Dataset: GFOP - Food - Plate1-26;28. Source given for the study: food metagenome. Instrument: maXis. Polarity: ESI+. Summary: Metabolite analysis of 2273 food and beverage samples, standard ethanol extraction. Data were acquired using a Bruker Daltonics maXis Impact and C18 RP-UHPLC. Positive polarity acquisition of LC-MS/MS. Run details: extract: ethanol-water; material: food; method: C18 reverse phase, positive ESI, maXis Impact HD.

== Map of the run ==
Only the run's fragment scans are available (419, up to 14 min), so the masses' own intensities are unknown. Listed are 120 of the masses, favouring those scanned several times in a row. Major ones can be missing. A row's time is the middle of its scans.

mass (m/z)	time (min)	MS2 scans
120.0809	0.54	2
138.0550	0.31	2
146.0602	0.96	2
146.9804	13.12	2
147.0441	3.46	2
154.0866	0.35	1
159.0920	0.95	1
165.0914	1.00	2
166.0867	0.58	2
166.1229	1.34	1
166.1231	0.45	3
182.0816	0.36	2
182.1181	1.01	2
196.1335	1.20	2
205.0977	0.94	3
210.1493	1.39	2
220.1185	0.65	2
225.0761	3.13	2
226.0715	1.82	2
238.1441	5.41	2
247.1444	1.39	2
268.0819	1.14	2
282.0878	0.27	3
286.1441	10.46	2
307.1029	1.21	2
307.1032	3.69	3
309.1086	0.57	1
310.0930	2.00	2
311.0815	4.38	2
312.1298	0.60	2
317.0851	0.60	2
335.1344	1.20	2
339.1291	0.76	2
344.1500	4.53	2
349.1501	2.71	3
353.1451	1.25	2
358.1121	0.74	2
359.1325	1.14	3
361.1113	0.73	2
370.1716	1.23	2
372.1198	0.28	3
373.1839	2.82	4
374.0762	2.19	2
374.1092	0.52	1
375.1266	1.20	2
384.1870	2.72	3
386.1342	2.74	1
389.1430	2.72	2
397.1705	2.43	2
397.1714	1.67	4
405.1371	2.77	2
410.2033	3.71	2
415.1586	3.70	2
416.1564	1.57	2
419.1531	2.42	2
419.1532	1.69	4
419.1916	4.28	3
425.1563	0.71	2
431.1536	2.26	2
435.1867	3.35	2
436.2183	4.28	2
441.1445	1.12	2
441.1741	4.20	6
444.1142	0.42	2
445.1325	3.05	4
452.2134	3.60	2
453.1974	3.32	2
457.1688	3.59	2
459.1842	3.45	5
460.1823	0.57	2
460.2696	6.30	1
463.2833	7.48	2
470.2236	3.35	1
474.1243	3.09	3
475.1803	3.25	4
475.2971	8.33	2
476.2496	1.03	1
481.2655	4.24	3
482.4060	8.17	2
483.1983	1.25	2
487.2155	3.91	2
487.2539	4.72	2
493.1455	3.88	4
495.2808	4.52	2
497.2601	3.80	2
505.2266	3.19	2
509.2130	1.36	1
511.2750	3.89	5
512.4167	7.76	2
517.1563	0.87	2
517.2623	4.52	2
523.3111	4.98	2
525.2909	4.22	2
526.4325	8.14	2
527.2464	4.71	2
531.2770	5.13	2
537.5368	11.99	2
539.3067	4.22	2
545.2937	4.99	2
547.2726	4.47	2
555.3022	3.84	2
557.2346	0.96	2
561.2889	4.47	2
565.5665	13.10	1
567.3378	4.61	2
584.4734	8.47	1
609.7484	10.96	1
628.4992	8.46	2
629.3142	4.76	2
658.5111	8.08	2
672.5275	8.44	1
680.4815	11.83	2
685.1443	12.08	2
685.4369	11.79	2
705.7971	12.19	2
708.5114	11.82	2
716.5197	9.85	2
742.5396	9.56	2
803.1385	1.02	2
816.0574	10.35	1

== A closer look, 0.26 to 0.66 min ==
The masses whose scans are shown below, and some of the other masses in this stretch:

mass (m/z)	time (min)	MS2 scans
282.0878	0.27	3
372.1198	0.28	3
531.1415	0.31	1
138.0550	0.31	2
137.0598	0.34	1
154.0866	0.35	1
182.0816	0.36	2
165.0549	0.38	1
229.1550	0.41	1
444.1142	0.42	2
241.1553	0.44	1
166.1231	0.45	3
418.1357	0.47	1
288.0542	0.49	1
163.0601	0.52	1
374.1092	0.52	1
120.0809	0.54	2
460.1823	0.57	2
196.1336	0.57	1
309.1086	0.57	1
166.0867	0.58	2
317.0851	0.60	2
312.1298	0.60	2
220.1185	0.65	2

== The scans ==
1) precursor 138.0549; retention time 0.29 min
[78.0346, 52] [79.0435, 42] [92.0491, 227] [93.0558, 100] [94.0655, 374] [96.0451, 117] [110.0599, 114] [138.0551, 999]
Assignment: The ion is C7H8NO2+. Likely class: Pyridines and derivatives.
Assigned peaks:
78.0346 = C5H4N+ loss of C2H4O2
92.0491 = C6H6N+ loss of CH2O2
94.0655 = C6H8N+ loss of CO2
96.0451 = C5H6NO+ loss of C2H2O
110.0599 = C6H8NO+ loss of CO
138.0551 = C7H8NO2+ precursor

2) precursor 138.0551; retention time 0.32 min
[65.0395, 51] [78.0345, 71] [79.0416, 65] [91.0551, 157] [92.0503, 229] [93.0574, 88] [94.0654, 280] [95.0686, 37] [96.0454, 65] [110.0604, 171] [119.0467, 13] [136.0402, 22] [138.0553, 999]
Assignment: The ion is C7H8NO2+.
Assigned peaks:
65.0395 = C5H5+ loss of C2H3NO2
78.0345 = C5H4N+ loss of C2H4O2
79.0416 = C5H5N+•
92.0503 = C6H6N+ loss of CH2O2
93.0574 = C6H7N+•
94.0654 = C6H8N+ loss of CO2
96.0454 = C5H6NO+ loss of C2H2O
110.0604 = C6H8NO+ loss of CO
138.0553 = C7H8NO2+ precursor

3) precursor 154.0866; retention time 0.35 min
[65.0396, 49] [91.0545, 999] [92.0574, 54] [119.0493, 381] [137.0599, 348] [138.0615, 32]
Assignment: Neutral formula C8H11NO2 ([M+H]+); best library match Dopamine, SMILES NCCc1ccc(O)c(O)c1.
Assigned peaks:
65.0396 = C5H5+ loss of C3H7NO2
91.0545 = C7H7+ benzyl/tropylium
119.0493 = C8H7O+ loss of H2O + NH3
137.0599 = C8H9O2+ loss of NH3

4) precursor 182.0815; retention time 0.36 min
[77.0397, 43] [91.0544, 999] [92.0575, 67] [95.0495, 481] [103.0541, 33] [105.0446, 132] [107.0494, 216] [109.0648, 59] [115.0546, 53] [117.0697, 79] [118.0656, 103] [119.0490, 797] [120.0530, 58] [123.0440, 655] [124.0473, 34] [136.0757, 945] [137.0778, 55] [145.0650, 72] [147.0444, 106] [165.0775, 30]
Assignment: Tyrosine, C9H11NO3, [M+H]+, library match (level 2). SMILES NC(Cc1ccc(O)cc1)C(=O)O No standard was run, so an isomer is possible. Class: Organic acids and derivatives / Carboxylic acids and derivatives.
Assigned peaks:
91.0544 = C7H7+ benzyl/tropylium
95.0495 = C6H7O+ from *c1ccc(O)cc1
103.0541 = C8H7+ loss of CH5NO3
107.0494 = C7H7O+ hydroxybenzyl
109.0648 = C7H9O+ from *Cc1ccc(O)cc1
118.0656 = C8H8N+ loss of CH2O2 + H2O
119.0490 = C8H7O+ loss of CH5NO2
123.0440 = C7H7O2+ loss of C2H5NO
136.0757 = C8H10NO+ tyrosine immonium
147.0444 = C9H7O2+ loss of H2O + NH3

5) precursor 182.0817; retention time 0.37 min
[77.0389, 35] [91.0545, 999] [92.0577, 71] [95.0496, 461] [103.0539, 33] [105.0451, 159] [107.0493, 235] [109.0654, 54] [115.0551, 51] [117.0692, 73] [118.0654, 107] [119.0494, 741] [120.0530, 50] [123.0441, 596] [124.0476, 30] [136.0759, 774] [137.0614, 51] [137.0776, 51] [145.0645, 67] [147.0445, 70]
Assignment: C9H11NO3, seen as [M+H]+. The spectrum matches Tyrosine, NC(Cc1ccc(O)cc1)C(=O)O (MSI level 2). No standard was run, so an isomer is possible.
Assigned peaks:
77.0389 = C6H5+ phenyl
91.0545 = C7H7+ benzyl/tropylium
95.0496 = C6H7O+ from *c1ccc(O)cc1
103.0539 = C8H7+ loss of CH5NO3
107.0493 = C7H7O+ hydroxybenzyl
109.0654 = C7H9O+ from *Cc1ccc(O)cc1
118.0654 = C8H8N+ loss of CH2O2 + H2O
119.0494 = C8H7O+ loss of CH5NO2
123.0441 = C7H7O2+ loss of C2H5NO
136.0759 = C8H10NO+ tyrosine immonium
147.0445 = C9H7O2+ loss of H2O + NH3

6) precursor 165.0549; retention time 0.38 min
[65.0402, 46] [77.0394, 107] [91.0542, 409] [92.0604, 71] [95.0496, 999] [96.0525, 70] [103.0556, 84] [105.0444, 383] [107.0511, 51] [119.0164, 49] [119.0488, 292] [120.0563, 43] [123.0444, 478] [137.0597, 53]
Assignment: Elutes with scan 4, and together they fit one molecule, C9H11NO3, as [M+H]+ there and [M+H-NH3]+ here. That would make the ion C9H9O3+.
Assigned peaks:
77.0394 = C6H5+ loss of C3H4O3
91.0542 = C7H7+ loss of C2H2O3
95.0496 = C6H7O+ loss of C3H2O2
119.0488 = C8H7O+ loss of CH2O2
123.0444 = C7H7O2+ loss of C2H2O
137.0597 = C8H9O2+ loss of CO

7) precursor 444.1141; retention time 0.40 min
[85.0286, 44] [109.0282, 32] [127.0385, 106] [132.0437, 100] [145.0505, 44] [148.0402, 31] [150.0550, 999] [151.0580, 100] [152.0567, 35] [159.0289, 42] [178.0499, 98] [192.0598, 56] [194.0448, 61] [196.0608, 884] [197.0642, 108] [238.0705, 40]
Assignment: [M+H]+ of C18H21NO12; a weak lead is O=C(O)CC(=O)OCC1OC(Oc2cc3c(cc2O)NC(C(=O)O)C3)C(O)C(O)C1O or something close to it.
Assigned peaks:
85.0286 = C4H5O2+
127.0385 = C6H7O3+
132.0437 = C8H6NO+
145.0505 = C6H9O4+
150.0550 = C8H8NO2+
159.0289 = C6H7O5+
178.0499 = C9H8NO3+
194.0448 = C9H8NO4+
196.0608 = C9H10NO4+
238.0705 = C11H12NO5+

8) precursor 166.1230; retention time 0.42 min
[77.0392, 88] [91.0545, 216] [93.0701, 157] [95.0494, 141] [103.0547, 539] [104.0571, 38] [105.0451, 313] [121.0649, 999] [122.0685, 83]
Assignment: The ion is C10H16NO+.
Assigned peaks:
77.0392 = C6H5+ loss of C4H11NO
91.0545 = C7H7+ loss of C3H9NO
93.0701 = C7H9+ loss of C3H7NO
95.0494 = C6H7O+ loss of C4H9N
103.0547 = C8H7+
121.0649 = C8H9O+ loss of C2H7N

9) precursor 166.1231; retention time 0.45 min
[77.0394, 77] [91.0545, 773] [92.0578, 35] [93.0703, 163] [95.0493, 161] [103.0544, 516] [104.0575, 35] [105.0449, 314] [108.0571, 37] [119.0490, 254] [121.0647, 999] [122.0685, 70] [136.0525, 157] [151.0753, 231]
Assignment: The ion is C10H16NO+.
Assigned peaks:
77.0394 = C6H5+ loss of C4H11NO
91.0545 = C7H7+ loss of C3H9NO
93.0703 = C7H9+ loss of C3H7NO
95.0493 = C6H7O+ loss of C4H9N
103.0544 = C8H7+
121.0647 = C8H9O+ loss of C2H7N

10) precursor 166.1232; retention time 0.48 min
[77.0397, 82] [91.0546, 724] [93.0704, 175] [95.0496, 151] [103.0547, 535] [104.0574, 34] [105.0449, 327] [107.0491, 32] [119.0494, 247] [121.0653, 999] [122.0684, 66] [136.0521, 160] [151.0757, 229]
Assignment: The ion is C10H16NO+.
Assigned peaks:
77.0397 = C6H5+ loss of C4H11NO
91.0546 = C7H7+ loss of C3H9NO
93.0704 = C7H9+ loss of C3H7NO
95.0496 = C6H7O+ loss of C4H9N
103.0547 = C8H7+
121.0653 = C8H9O+ loss of C2H7N

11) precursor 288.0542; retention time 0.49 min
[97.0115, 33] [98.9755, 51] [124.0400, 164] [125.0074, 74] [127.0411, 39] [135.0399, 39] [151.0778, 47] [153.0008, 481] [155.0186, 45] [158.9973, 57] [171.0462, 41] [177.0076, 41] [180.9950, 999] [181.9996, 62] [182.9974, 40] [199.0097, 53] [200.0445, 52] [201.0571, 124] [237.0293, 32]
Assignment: Tentative composition C11H14NO6S+.
Assigned peaks:
98.9755 = H3O4S+
124.0400 = C6H6NO2+
153.0008 = C7H5O2S+
180.9950 = C8H5O3S+

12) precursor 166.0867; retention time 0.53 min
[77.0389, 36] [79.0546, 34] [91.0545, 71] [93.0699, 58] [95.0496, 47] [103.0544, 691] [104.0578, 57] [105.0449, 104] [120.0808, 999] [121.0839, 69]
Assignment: [M+H]+ of Phenylalanine (C9H11NO2); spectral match. NC(Cc1ccccc1)C(=O)O.
Assigned peaks:
79.0546 = C6H7+ from *c1ccccc1
91.0545 = C7H7+ benzyl/tropylium
93.0699 = C7H9+ from *Cc1ccccc1
95.0496 = C6H7O+ loss of C3H5NO
103.0544 = C8H7+ loss of CH5NO2
120.0808 = C8H10N+ phenylalanine immonium

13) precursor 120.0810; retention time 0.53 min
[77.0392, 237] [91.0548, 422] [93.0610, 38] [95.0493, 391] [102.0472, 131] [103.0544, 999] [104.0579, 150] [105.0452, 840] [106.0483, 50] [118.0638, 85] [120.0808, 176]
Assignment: The ion is C8H10N+. May be an in-source fragment.
Assigned peaks:
77.0392 = C6H5+ loss of C2H5N
91.0548 = C7H7+ loss of CH3N
102.0472 = C8H6+•
103.0544 = C8H7+ loss of NH3
120.0808 = C8H10N+ precursor

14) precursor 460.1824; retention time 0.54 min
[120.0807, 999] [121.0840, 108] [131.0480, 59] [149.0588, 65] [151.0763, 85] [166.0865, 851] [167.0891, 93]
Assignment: The ion is C20H30NO11+. Likely class: Carboxylic acids and derivatives.
Assigned peaks:
120.0807 = C8H10N+
151.0763 = C9H11O2+
166.0865 = C9H12NO2+

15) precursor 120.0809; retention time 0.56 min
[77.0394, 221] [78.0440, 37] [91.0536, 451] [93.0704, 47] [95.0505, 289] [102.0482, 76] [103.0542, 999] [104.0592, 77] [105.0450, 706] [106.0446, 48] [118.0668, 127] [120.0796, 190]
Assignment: The ion is C8H10N+. May be an in-source fragment.
Assigned peaks:
77.0394 = C6H5+ loss of C2H5N
91.0536 = C7H7+ loss of CH3N
93.0704 = C7H9+ loss of HCN
103.0542 = C8H7+ loss of NH3
120.0796 = C8H10N+ precursor

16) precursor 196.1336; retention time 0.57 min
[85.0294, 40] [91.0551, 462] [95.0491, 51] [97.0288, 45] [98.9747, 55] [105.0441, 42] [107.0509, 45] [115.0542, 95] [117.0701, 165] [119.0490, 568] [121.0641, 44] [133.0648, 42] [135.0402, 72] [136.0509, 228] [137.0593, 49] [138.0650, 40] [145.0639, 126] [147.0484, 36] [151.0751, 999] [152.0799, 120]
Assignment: Neutral losses: C2H7N to 151.0751. By mass alone: 95.0491 C6H7O+. No confident formula. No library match.

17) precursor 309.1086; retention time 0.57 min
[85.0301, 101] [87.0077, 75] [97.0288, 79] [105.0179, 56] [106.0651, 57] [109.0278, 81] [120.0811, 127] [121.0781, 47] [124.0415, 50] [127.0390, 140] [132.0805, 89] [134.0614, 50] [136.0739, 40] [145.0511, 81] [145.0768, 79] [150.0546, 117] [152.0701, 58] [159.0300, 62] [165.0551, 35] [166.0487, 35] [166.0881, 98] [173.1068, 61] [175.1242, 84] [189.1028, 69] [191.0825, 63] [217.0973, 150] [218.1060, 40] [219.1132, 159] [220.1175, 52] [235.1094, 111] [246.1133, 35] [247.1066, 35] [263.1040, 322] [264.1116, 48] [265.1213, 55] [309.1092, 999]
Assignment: Likely formula C14H16N2O6 ([M+H]+, ion C14H17N2O6+). Likely class: Carboxylic acids and derivatives.
Candidates for C14H16N2O6 [M+H]+, with the chance of each:
Indicaxanthin, O=C([O-])C1=CC(=CC=[N+]2CCCC2C(=O)O)CC(C(=O)O)N1, p=0.48
not listed, p=0.52
Assigned peaks:
87.0077 = C3H3O3+
97.0288 = C5H5O2+
105.0179 = C3H5O4+
106.0651 = C7H8N+
109.0278 = C6H5O2+
120.0811 = C8H10N+
127.0390 = C6H7O3+
132.0805 = C9H10N+
145.0768 = C9H9N2+
150.0546 = C8H8NO2+
152.0701 = C8H10NO2+
165.0551 = C9H9O3+
173.1068 = C11H13N2+
189.1028 = C11H13N2O+
191.0825 = C10H11N2O2+
217.0973 = C12H13N2O2+ loss of C2H4O4
218.1060 = C12H14N2O2+•
219.1132 = C12H15N2O2+ loss of C2H2O4
264.1116 = C13H16N2O4+•
309.1092 = C14H17N2O6+ precursor

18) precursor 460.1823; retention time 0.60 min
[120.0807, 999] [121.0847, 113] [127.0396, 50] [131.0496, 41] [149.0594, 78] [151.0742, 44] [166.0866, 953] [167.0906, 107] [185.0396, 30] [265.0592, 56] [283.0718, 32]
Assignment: Likely formula C20H29NO11 ([M+H]+, ion C20H30NO11+). Likely class: Carboxylic acids and derivatives.
Assigned peaks:
120.0807 = C8H10N+
127.0396 = C6H7O3+
131.0496 = C9H7O+
149.0594 = C9H9O2+
166.0866 = C9H12NO2+

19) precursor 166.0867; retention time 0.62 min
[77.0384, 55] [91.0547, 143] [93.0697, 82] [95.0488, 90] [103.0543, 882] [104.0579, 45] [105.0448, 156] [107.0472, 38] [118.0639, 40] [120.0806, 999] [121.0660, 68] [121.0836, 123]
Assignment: Neutral formula C9H11NO2 ([M+H]+); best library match Phenylalanine, SMILES NC(Cc1ccccc1)C(=O)O. Belongs to Carboxylic acids and derivatives.
Assigned peaks:
91.0547 = C7H7+ benzyl/tropylium
93.0697 = C7H9+ from *Cc1ccccc1
95.0488 = C6H7O+ loss of C3H5NO
103.0543 = C8H7+ loss of CH5NO2
120.0806 = C8H10N+ phenylalanine immonium

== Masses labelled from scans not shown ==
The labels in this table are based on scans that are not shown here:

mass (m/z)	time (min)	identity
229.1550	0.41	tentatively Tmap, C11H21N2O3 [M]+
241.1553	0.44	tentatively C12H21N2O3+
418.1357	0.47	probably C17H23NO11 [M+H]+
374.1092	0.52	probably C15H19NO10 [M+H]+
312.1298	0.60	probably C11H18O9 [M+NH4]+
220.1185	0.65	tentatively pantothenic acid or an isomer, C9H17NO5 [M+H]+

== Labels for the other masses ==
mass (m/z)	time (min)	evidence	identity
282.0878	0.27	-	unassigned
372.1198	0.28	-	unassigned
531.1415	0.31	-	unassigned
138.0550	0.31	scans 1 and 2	C7H8NO2+
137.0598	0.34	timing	probably [M+H-NH3]+ of the molecule that gives 154.0866 (putatively Dopamine)
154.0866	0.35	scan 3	putatively Dopamine, C8H11NO2 [M+H]+
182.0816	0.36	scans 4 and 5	putatively Tyrosine, C9H11NO3 [M+H]+
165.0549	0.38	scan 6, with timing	probably [M+H-NH3]+ of the molecule that gives 182.0816 (putatively Tyrosine)
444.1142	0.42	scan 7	tentatively O=C(O)CC(=O)OCC1OC(Oc2cc3c(cc2O)NC(C(=O)O)C3)C(O)C(O)C1O or an isomer, C18H21NO12 [M+H]+
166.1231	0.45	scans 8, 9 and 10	C10H16NO+
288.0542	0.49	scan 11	tentatively C11H14NO6S+
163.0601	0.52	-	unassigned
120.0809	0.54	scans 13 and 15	C8H10N+
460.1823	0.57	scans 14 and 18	probably C20H29NO11 [M+H]+
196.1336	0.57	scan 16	unassigned
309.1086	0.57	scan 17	probably C14H16N2O6 [M+H]+
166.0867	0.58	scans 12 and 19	putatively Phenylalanine, C9H11NO2 [M+H]+
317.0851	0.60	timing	probably [M+Na]+ of the molecule that gives 312.1298 (C11H18O9)

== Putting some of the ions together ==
- At 0.35 min, 2 masses probably come from one molecule, putatively Dopamine (C8H11NO2): 154.0866 [M+H]+ and 137.0598 [M+H-NH3]+.
- At 0.36 min, 2 masses probably come from one molecule, putatively Tyrosine (C9H11NO3): 182.0816 [M+H]+ and 165.0549 [M+H-NH3]+.
- At 0.60 min, 2 masses probably come from one molecule, C11H18O9: 312.1298 [M+NH4]+ and 317.0851 [M+Na]+.